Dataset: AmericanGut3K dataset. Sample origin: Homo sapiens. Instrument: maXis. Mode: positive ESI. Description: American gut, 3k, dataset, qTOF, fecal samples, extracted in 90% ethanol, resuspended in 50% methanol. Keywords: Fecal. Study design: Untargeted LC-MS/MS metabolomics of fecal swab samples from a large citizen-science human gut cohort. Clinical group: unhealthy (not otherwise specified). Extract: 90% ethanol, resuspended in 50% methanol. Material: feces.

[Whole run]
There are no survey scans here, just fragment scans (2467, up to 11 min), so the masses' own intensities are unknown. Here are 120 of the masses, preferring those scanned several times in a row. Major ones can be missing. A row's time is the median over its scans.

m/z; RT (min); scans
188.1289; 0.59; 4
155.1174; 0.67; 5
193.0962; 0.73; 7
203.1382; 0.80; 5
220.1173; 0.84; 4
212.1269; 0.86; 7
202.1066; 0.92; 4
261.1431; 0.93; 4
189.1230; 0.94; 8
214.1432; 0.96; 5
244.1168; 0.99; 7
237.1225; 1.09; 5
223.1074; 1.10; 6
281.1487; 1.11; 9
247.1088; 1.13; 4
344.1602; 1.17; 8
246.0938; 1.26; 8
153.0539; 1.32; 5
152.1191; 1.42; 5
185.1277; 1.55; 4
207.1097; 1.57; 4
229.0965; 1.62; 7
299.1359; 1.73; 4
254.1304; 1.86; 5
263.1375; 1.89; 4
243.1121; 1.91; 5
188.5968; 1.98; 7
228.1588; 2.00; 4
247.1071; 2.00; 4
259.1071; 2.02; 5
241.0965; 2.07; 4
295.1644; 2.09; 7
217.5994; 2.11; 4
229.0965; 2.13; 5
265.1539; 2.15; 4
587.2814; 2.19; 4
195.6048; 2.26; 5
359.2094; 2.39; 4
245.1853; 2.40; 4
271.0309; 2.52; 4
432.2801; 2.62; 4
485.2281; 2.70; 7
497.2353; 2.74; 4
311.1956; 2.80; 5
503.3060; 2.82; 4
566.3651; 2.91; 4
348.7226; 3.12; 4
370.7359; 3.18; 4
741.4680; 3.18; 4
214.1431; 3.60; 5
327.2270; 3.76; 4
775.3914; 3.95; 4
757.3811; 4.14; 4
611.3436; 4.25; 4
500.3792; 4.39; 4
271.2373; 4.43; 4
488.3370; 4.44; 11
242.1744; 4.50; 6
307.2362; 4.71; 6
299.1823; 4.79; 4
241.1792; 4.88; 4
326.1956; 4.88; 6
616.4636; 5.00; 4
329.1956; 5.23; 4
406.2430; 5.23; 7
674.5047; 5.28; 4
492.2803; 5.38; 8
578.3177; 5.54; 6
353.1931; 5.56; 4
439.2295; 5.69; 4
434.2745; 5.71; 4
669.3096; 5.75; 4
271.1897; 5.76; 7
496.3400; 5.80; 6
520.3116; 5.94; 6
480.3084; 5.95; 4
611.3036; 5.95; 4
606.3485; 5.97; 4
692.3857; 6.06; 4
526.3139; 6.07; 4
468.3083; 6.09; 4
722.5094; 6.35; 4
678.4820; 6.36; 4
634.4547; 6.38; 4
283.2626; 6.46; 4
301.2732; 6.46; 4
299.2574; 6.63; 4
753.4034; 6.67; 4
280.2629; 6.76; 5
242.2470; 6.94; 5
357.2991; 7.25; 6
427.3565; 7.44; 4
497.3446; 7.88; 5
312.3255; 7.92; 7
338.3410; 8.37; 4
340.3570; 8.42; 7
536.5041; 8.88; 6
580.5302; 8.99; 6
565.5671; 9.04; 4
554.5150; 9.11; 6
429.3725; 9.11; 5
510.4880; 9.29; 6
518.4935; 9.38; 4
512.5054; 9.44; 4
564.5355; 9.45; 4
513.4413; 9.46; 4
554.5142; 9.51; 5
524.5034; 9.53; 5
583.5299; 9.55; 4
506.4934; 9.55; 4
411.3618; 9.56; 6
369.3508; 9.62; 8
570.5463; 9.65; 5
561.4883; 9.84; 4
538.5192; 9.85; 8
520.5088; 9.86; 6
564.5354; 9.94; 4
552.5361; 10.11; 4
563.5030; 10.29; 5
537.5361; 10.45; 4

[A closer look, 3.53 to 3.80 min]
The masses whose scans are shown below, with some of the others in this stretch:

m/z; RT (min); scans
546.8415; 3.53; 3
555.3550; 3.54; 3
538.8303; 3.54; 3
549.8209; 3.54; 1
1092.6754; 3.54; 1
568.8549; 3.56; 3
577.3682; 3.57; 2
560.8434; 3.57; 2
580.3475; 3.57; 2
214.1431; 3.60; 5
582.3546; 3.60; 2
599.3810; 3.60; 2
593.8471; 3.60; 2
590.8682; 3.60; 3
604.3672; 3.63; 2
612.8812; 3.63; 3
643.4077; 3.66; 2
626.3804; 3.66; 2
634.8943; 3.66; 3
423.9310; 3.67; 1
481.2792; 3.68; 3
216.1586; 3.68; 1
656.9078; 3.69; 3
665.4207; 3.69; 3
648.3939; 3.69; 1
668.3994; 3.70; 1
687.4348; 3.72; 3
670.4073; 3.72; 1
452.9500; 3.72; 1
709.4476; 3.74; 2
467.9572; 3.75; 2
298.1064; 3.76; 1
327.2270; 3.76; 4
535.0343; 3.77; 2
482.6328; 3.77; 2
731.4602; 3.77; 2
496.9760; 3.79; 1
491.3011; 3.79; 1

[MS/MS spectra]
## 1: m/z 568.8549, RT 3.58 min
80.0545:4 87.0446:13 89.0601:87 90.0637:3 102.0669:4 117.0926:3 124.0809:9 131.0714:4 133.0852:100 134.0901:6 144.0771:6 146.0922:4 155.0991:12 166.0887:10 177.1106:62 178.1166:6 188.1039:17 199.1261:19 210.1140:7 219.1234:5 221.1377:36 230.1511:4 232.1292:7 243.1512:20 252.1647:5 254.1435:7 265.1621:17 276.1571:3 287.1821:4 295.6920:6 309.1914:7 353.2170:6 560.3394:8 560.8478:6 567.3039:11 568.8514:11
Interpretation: Low-mass fragments fit 89.0601 C4H9O2+, 87.0446 C4H7O2+. Commonly read as 89.0601 (polyethylene glycol unit), though other structures fit.

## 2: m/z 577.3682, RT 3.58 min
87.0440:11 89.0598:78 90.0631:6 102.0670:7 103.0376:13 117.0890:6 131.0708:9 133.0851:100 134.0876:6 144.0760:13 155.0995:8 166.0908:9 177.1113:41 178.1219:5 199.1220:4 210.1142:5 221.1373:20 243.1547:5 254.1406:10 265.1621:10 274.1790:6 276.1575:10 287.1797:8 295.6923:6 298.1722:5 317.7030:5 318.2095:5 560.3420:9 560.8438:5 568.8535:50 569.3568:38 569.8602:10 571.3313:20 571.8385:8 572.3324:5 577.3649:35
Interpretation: Low-mass fragments fit 144.0760 C5H10N3O2+, 89.0598 C4H9O2+, 87.0440 C4H7O2+. Commonly read as 89.0598 (polyethylene glycol unit), though other structures fit.

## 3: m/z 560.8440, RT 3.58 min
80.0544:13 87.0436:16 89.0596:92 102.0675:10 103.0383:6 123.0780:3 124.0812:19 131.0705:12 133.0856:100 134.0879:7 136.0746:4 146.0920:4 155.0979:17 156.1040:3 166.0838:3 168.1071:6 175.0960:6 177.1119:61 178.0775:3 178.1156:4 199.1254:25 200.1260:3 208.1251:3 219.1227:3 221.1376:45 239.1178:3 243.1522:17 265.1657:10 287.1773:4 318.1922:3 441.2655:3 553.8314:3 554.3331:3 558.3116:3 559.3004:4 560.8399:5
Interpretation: Low-mass fragments fit 133.0856 C6H13O3+, 131.0705 C6H11O3+, 103.0383 C4H7O3+, 89.0596 C4H9O2+, 87.0436 C4H7O2+. Commonly read as 133.0856 (polyethylene glycol unit), 89.0596 (polyethylene glycol unit), though other structures fit.

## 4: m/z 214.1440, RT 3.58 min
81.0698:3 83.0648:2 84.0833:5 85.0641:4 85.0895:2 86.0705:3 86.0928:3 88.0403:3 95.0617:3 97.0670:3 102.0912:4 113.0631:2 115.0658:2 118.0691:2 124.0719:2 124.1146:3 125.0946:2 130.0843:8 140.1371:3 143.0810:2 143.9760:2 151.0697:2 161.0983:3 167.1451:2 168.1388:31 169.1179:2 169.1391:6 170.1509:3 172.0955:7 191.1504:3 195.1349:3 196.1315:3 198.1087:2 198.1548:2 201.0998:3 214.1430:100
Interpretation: Composition C11H20NO3+; not identified further.
Assigned peaks:
81.0698 C6H9+ (loss of C5H11NO3)
85.0641 C5H9O+ (loss of C6H11NO2)
102.0912 C5H12NO+ (loss of C6H8O2)
168.1388 C10H18NO+ (loss of CH2O2)
172.0955 C8H14NO3+ (loss of C3H6)
214.1430 C11H20NO3+ precursor

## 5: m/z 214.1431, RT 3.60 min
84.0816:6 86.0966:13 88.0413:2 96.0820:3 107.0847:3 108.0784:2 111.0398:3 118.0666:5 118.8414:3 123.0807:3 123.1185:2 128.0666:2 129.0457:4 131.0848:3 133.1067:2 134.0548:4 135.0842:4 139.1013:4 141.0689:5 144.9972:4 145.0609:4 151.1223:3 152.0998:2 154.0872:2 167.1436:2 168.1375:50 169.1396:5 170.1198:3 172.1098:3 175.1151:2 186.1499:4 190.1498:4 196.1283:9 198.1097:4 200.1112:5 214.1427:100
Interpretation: Likely formula C11H19NO3 ([M+H]+, ion C11H20NO3+). Class: Carboxylic acids and derivatives.
Ranked candidates for C11H19NO3 [M+H]+:
2-(cyclobutanecarbonylamino)-3-methylpentanoic acid, CCC(C)C(NC(=O)C1CCC1)C(=O)O (10%)
none of these (90%)
Assigned peaks:
86.0966 C5H12N+ (loss of C6H8O3)
107.0847 C8H11+ (loss of C3H9NO3)
123.0807 C8H11O+ (loss of C3H9NO2)
131.0848 C10H11+
168.1375 C10H18NO+ (loss of CH2O2)
214.1427 C11H20NO3+ precursor

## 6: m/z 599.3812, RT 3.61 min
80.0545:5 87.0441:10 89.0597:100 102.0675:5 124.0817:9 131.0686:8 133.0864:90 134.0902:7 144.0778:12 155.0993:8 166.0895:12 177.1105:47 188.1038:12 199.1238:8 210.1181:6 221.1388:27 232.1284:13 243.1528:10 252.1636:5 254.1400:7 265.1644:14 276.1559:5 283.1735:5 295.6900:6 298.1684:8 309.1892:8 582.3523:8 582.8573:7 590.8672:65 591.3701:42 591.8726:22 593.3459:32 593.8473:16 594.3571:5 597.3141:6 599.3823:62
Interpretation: Low-mass fragments fit 133.0864 C6H13O3+, 89.0597 C4H9O2+, 87.0441 C4H7O2+. Commonly read as 133.0864 (polyethylene glycol unit), 89.0597 (polyethylene glycol unit), though other structures fit.

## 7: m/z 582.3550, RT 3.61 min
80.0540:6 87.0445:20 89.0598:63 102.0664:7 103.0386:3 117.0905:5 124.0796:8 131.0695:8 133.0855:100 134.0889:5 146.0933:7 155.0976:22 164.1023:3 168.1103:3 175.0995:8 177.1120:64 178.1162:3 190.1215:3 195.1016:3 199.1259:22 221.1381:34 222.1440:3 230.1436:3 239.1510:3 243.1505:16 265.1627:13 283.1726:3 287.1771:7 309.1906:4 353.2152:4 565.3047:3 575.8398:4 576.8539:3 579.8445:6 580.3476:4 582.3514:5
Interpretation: Ranked ion formulas (unconfirmed): C31H53NO7P+, score 0.62. The first would be C31H52NO7P as [M+H]+. If C31H53NO7P+: assigned ions: 131.0695 C6H11O3+, 117.0905 C6H13O2+, 87.0445 C4H7O2+.

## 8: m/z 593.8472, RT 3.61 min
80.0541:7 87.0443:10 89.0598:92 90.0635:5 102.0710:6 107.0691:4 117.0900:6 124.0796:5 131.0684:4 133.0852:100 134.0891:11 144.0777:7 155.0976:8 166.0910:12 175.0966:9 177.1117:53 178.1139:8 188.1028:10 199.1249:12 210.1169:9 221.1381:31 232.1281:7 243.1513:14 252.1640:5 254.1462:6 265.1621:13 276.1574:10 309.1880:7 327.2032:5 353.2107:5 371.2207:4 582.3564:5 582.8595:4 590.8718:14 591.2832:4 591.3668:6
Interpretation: Low-mass fragments fit 89.0598 C4H9O2+, 87.0443 C4H7O2+. Commonly read as 89.0598 (polyethylene glycol unit), though other structures fit.

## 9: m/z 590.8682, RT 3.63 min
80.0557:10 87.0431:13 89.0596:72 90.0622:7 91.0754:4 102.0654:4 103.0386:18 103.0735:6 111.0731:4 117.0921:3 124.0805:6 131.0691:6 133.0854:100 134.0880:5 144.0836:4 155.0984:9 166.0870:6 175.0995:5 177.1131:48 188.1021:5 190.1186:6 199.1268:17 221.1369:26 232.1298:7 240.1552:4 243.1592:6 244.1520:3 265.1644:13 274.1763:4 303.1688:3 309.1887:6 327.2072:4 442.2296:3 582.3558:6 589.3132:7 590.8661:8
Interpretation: Low-mass fragments fit 103.0386 C4H7O3+, 89.0596 C4H9O2+, 87.0431 C4H7O2+. Commonly read as 89.0596 (polyethylene glycol unit), though other structures fit.

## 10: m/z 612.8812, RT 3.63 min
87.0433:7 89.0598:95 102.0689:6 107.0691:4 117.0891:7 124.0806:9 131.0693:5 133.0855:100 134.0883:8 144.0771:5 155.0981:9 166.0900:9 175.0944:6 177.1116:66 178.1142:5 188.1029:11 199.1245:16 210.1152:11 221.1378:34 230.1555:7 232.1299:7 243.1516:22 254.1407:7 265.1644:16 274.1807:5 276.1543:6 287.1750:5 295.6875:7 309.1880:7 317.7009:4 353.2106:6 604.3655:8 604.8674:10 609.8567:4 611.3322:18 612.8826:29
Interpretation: Low-mass fragments fit 133.0855 C6H13O3+, 89.0598 C4H9O2+, 87.0433 C4H7O2+. Commonly read as 133.0855 (polyethylene glycol unit), 89.0598 (polyethylene glycol unit), though other structures fit.

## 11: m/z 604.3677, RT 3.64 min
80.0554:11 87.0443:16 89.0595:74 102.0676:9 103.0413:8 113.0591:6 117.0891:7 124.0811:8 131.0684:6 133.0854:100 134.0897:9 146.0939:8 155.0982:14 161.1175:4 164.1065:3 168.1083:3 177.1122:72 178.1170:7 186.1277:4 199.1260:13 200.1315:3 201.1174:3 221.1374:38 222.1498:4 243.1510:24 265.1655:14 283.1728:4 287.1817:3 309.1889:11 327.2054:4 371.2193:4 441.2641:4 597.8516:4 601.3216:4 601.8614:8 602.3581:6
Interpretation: Tentative composition C30H54NO11+. This scan alone may not settle the call.
Assigned peaks:
87.0443 C4H7O2+
89.0595 C4H9O2+
113.0591 C6H9O2+
133.0854 C6H13O3+
161.1175 C8H17O3+
177.1122 C8H17O4+
221.1374 C10H21O5+
265.1655 C15H23NO3+•
309.1889 C14H29O7+

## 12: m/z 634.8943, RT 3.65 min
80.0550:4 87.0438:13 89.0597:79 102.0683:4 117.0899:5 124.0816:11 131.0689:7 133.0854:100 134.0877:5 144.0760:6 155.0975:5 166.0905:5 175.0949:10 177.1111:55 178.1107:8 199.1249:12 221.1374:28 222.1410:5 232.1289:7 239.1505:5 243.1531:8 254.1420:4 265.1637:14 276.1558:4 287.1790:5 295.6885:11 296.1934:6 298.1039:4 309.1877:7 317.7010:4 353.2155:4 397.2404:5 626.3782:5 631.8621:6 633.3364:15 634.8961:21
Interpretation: Low-mass fragments fit 144.0760 C5H10N3O2+, 89.0597 C4H9O2+, 87.0438 C4H7O2+. Commonly read as 89.0597 (polyethylene glycol unit), though other structures fit.

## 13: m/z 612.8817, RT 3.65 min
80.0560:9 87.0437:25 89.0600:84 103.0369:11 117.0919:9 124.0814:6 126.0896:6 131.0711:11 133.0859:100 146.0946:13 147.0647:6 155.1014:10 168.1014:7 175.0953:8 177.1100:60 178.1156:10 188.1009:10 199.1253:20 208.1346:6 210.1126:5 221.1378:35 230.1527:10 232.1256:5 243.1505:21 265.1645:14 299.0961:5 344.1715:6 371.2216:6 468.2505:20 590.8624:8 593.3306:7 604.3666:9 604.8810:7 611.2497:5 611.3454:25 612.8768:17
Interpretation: Low-mass fragments fit 133.0859 C6H13O3+, 89.0600 C4H9O2+, 87.0437 C4H7O2+. Commonly read as 133.0859 (polyethylene glycol unit), 89.0600 (polyethylene glycol unit), though other structures fit.

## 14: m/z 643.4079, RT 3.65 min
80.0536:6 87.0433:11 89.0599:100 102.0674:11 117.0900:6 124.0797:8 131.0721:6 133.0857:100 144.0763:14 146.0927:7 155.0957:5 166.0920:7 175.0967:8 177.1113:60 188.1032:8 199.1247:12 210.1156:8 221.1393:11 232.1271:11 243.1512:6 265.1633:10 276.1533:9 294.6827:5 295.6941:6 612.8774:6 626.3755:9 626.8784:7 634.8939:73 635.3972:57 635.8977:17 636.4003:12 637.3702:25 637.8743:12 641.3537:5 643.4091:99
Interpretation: Low-mass fragments fit 144.0763 C5H10N3O2+, 133.0857 C6H13O3+, 89.0599 C4H9O2+, 87.0433 C4H7O2+. Commonly read as 133.0857 (polyethylene glycol unit), 89.0599 (polyethylene glycol unit), though other structures fit.

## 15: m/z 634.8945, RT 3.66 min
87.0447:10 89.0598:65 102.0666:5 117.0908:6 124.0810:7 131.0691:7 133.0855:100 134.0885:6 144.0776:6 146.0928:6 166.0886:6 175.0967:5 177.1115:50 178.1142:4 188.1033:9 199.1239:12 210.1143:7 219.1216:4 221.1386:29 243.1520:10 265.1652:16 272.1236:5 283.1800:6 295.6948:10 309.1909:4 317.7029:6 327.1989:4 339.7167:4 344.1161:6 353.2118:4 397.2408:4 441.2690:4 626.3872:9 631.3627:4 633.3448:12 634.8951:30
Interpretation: Low-mass fragments fit 133.0855 C6H13O3+, 117.0908 C6H13O2+, 89.0598 C4H9O2+. Commonly read as 133.0855 (polyethylene glycol unit), 89.0598 (polyethylene glycol unit), though other structures fit.

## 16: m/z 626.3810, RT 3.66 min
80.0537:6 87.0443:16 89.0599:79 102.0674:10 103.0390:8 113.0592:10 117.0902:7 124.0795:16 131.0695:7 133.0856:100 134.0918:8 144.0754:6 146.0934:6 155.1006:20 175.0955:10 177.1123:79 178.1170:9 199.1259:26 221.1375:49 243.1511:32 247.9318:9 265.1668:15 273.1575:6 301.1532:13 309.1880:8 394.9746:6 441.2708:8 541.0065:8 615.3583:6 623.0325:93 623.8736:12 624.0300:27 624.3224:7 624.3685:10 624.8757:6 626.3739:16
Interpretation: Low-mass fragments fit 133.0856 C6H13O3+, 103.0390 C4H7O3+, 89.0599 C4H9O2+, 87.0443 C4H7O2+. Commonly read as 133.0856 (polyethylene glycol unit), 89.0599 (polyethylene glycol unit), though other structures fit.

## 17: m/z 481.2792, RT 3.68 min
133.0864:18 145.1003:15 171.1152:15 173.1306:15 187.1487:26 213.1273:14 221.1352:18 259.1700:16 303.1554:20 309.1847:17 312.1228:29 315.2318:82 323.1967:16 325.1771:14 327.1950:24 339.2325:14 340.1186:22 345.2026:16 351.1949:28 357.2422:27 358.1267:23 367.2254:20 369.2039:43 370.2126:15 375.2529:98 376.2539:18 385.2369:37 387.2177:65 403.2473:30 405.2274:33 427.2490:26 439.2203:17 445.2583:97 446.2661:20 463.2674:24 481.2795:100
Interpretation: Likely formula C26H40O8 ([M+H]+, ion C26H41O8+).
Assigned peaks:
133.0864 C6H13O3+
145.1003 C11H13+
213.1273 C15H17O+
315.2318 C21H31O2+ (loss of C5H10O6)
339.2325 C23H31O2+
351.1949 C23H27O3+
357.2422 C23H33O3+ (loss of C3H8O5)
367.2254 C24H31O3+
369.2039 C23H29O4+
370.2126 C23H30O4+•
375.2529 C23H35O4+ (loss of C3H6O4)
385.2369 C24H33O4+
403.2473 C24H35O5+ (loss of C2H6O3)
405.2274 C23H33O6+ (loss of C3H8O2)
427.2490 C26H35O5+ (loss of 3 H2O)
445.2583 C26H37O6+ (loss of 2 H2O)
446.2661 C26H38O6+•
463.2674 C26H39O7+ (loss of H2O)
481.2795 C26H41O8+ precursor

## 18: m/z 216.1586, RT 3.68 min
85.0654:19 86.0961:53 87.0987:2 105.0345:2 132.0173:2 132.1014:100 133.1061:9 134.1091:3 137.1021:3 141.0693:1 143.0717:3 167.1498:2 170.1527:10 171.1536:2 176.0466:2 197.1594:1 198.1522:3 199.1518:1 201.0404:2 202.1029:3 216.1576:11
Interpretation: Likely formula C11H21NO3 ([M+H]+, ion C11H22NO3+).
Ranked candidates for C11H21NO3 [M+H]+:
4-methyl-2-(3-methylbutanoylamino)pentanoic acid, CC(C)CC(=O)NC(CC(C)C)C(=O)O (in silico) (5%)
4-methyl-2-(2-methylbutanoylamino)pentanoic acid, CCC(C)C(=O)NC(CC(C)C)C(=O)O (5%)
none of these (90%)
Assigned peaks:
85.0654 C5H9O+ (loss of C6H13NO2)
86.0961 C5H12N+ (loss of C6H10O3)
132.1014 C6H14NO2+ (loss of C5H8O)
170.1527 C10H20NO+ (loss of CH2O2)
216.1576 C11H22NO3+ precursor

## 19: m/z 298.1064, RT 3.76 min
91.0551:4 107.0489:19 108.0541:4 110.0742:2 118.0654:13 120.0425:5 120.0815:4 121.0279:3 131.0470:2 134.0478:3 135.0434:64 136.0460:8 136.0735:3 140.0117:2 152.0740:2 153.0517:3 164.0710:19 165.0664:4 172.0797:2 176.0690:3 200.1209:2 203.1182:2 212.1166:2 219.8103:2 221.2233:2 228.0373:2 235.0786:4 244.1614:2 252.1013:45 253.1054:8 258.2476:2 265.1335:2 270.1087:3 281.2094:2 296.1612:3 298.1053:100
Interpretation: Likely formula C17H15NO4 ([M+H]+, ion C17H16NO4+).
Assigned peaks:
107.0489 C7H7O+ (loss of C10H9NO3)
118.0654 C8H8N+ (loss of C9H8O4)
121.0279 C7H5O2+ (loss of C10H11NO2)
135.0434 C8H7O2+ (loss of C9H9NO2)
164.0710 C9H10NO2+ (loss of C8H6O2)
252.1013 C16H14NO2+ (loss of CH2O2)
298.1053 C17H16NO4+ precursor

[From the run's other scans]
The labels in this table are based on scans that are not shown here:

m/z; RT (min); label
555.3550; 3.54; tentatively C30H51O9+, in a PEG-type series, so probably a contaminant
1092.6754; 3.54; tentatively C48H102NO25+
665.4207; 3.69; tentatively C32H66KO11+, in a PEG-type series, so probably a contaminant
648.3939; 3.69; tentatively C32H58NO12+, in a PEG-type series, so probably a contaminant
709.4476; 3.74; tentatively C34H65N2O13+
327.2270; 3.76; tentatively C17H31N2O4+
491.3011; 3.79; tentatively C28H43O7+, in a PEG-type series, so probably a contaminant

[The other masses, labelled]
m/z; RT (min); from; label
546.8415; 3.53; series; probably a PEG-type polymer or detergent, in a series 44.026 Da apart in neutral mass
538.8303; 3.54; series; probably a PEG-type polymer or detergent, in a series 44.026 Da apart in neutral mass
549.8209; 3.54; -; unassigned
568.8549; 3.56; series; probably a PEG-type polymer or detergent, in a series 44.026 Da apart in neutral mass
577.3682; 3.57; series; probably a PEG-type polymer or detergent, in a series 44.026 Da apart in neutral mass
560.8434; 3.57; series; probably a PEG-type polymer or detergent, in a series 44.026 Da apart in neutral mass
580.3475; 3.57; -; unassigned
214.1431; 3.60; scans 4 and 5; probably C11H19NO3 [M+H]+
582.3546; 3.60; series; probably a PEG-type polymer or detergent, in a series 44.026 Da apart in neutral mass
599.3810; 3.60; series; probably a PEG-type polymer or detergent, in a series 44.026 Da apart in neutral mass
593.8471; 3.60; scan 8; unassigned
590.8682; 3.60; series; probably a PEG-type polymer or detergent, in a series 44.026 Da apart in neutral mass
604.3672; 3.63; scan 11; tentatively C30H54NO11+, in a PEG-type series, so probably a contaminant
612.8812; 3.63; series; probably a PEG-type polymer or detergent, in a series 44.026 Da apart in neutral mass
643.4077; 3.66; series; probably a PEG-type polymer or detergent, in a series 44.026 Da apart in neutral mass
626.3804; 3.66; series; probably a PEG-type polymer or detergent, in a series 44.026 Da apart in neutral mass
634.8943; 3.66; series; probably a PEG-type polymer or detergent, in a series 44.026 Da apart in neutral mass
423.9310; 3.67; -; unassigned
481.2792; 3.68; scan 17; probably C26H40O8 [M+H]+
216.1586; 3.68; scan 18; probably C11H21NO3 [M+H]+
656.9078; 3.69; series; probably a PEG-type polymer or detergent, in a series 44.026 Da apart in neutral mass
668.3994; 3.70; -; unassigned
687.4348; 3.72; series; probably a PEG-type polymer or detergent, in a series 44.026 Da apart in neutral mass
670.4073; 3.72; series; probably a PEG-type polymer or detergent, in a series 44.026 Da apart in neutral mass
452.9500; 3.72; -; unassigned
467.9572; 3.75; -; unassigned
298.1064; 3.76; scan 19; probably C17H15NO4 [M+H]+
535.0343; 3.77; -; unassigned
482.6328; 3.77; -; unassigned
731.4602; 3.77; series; probably a PEG-type polymer or detergent, in a series 44.026 Da apart in neutral mass
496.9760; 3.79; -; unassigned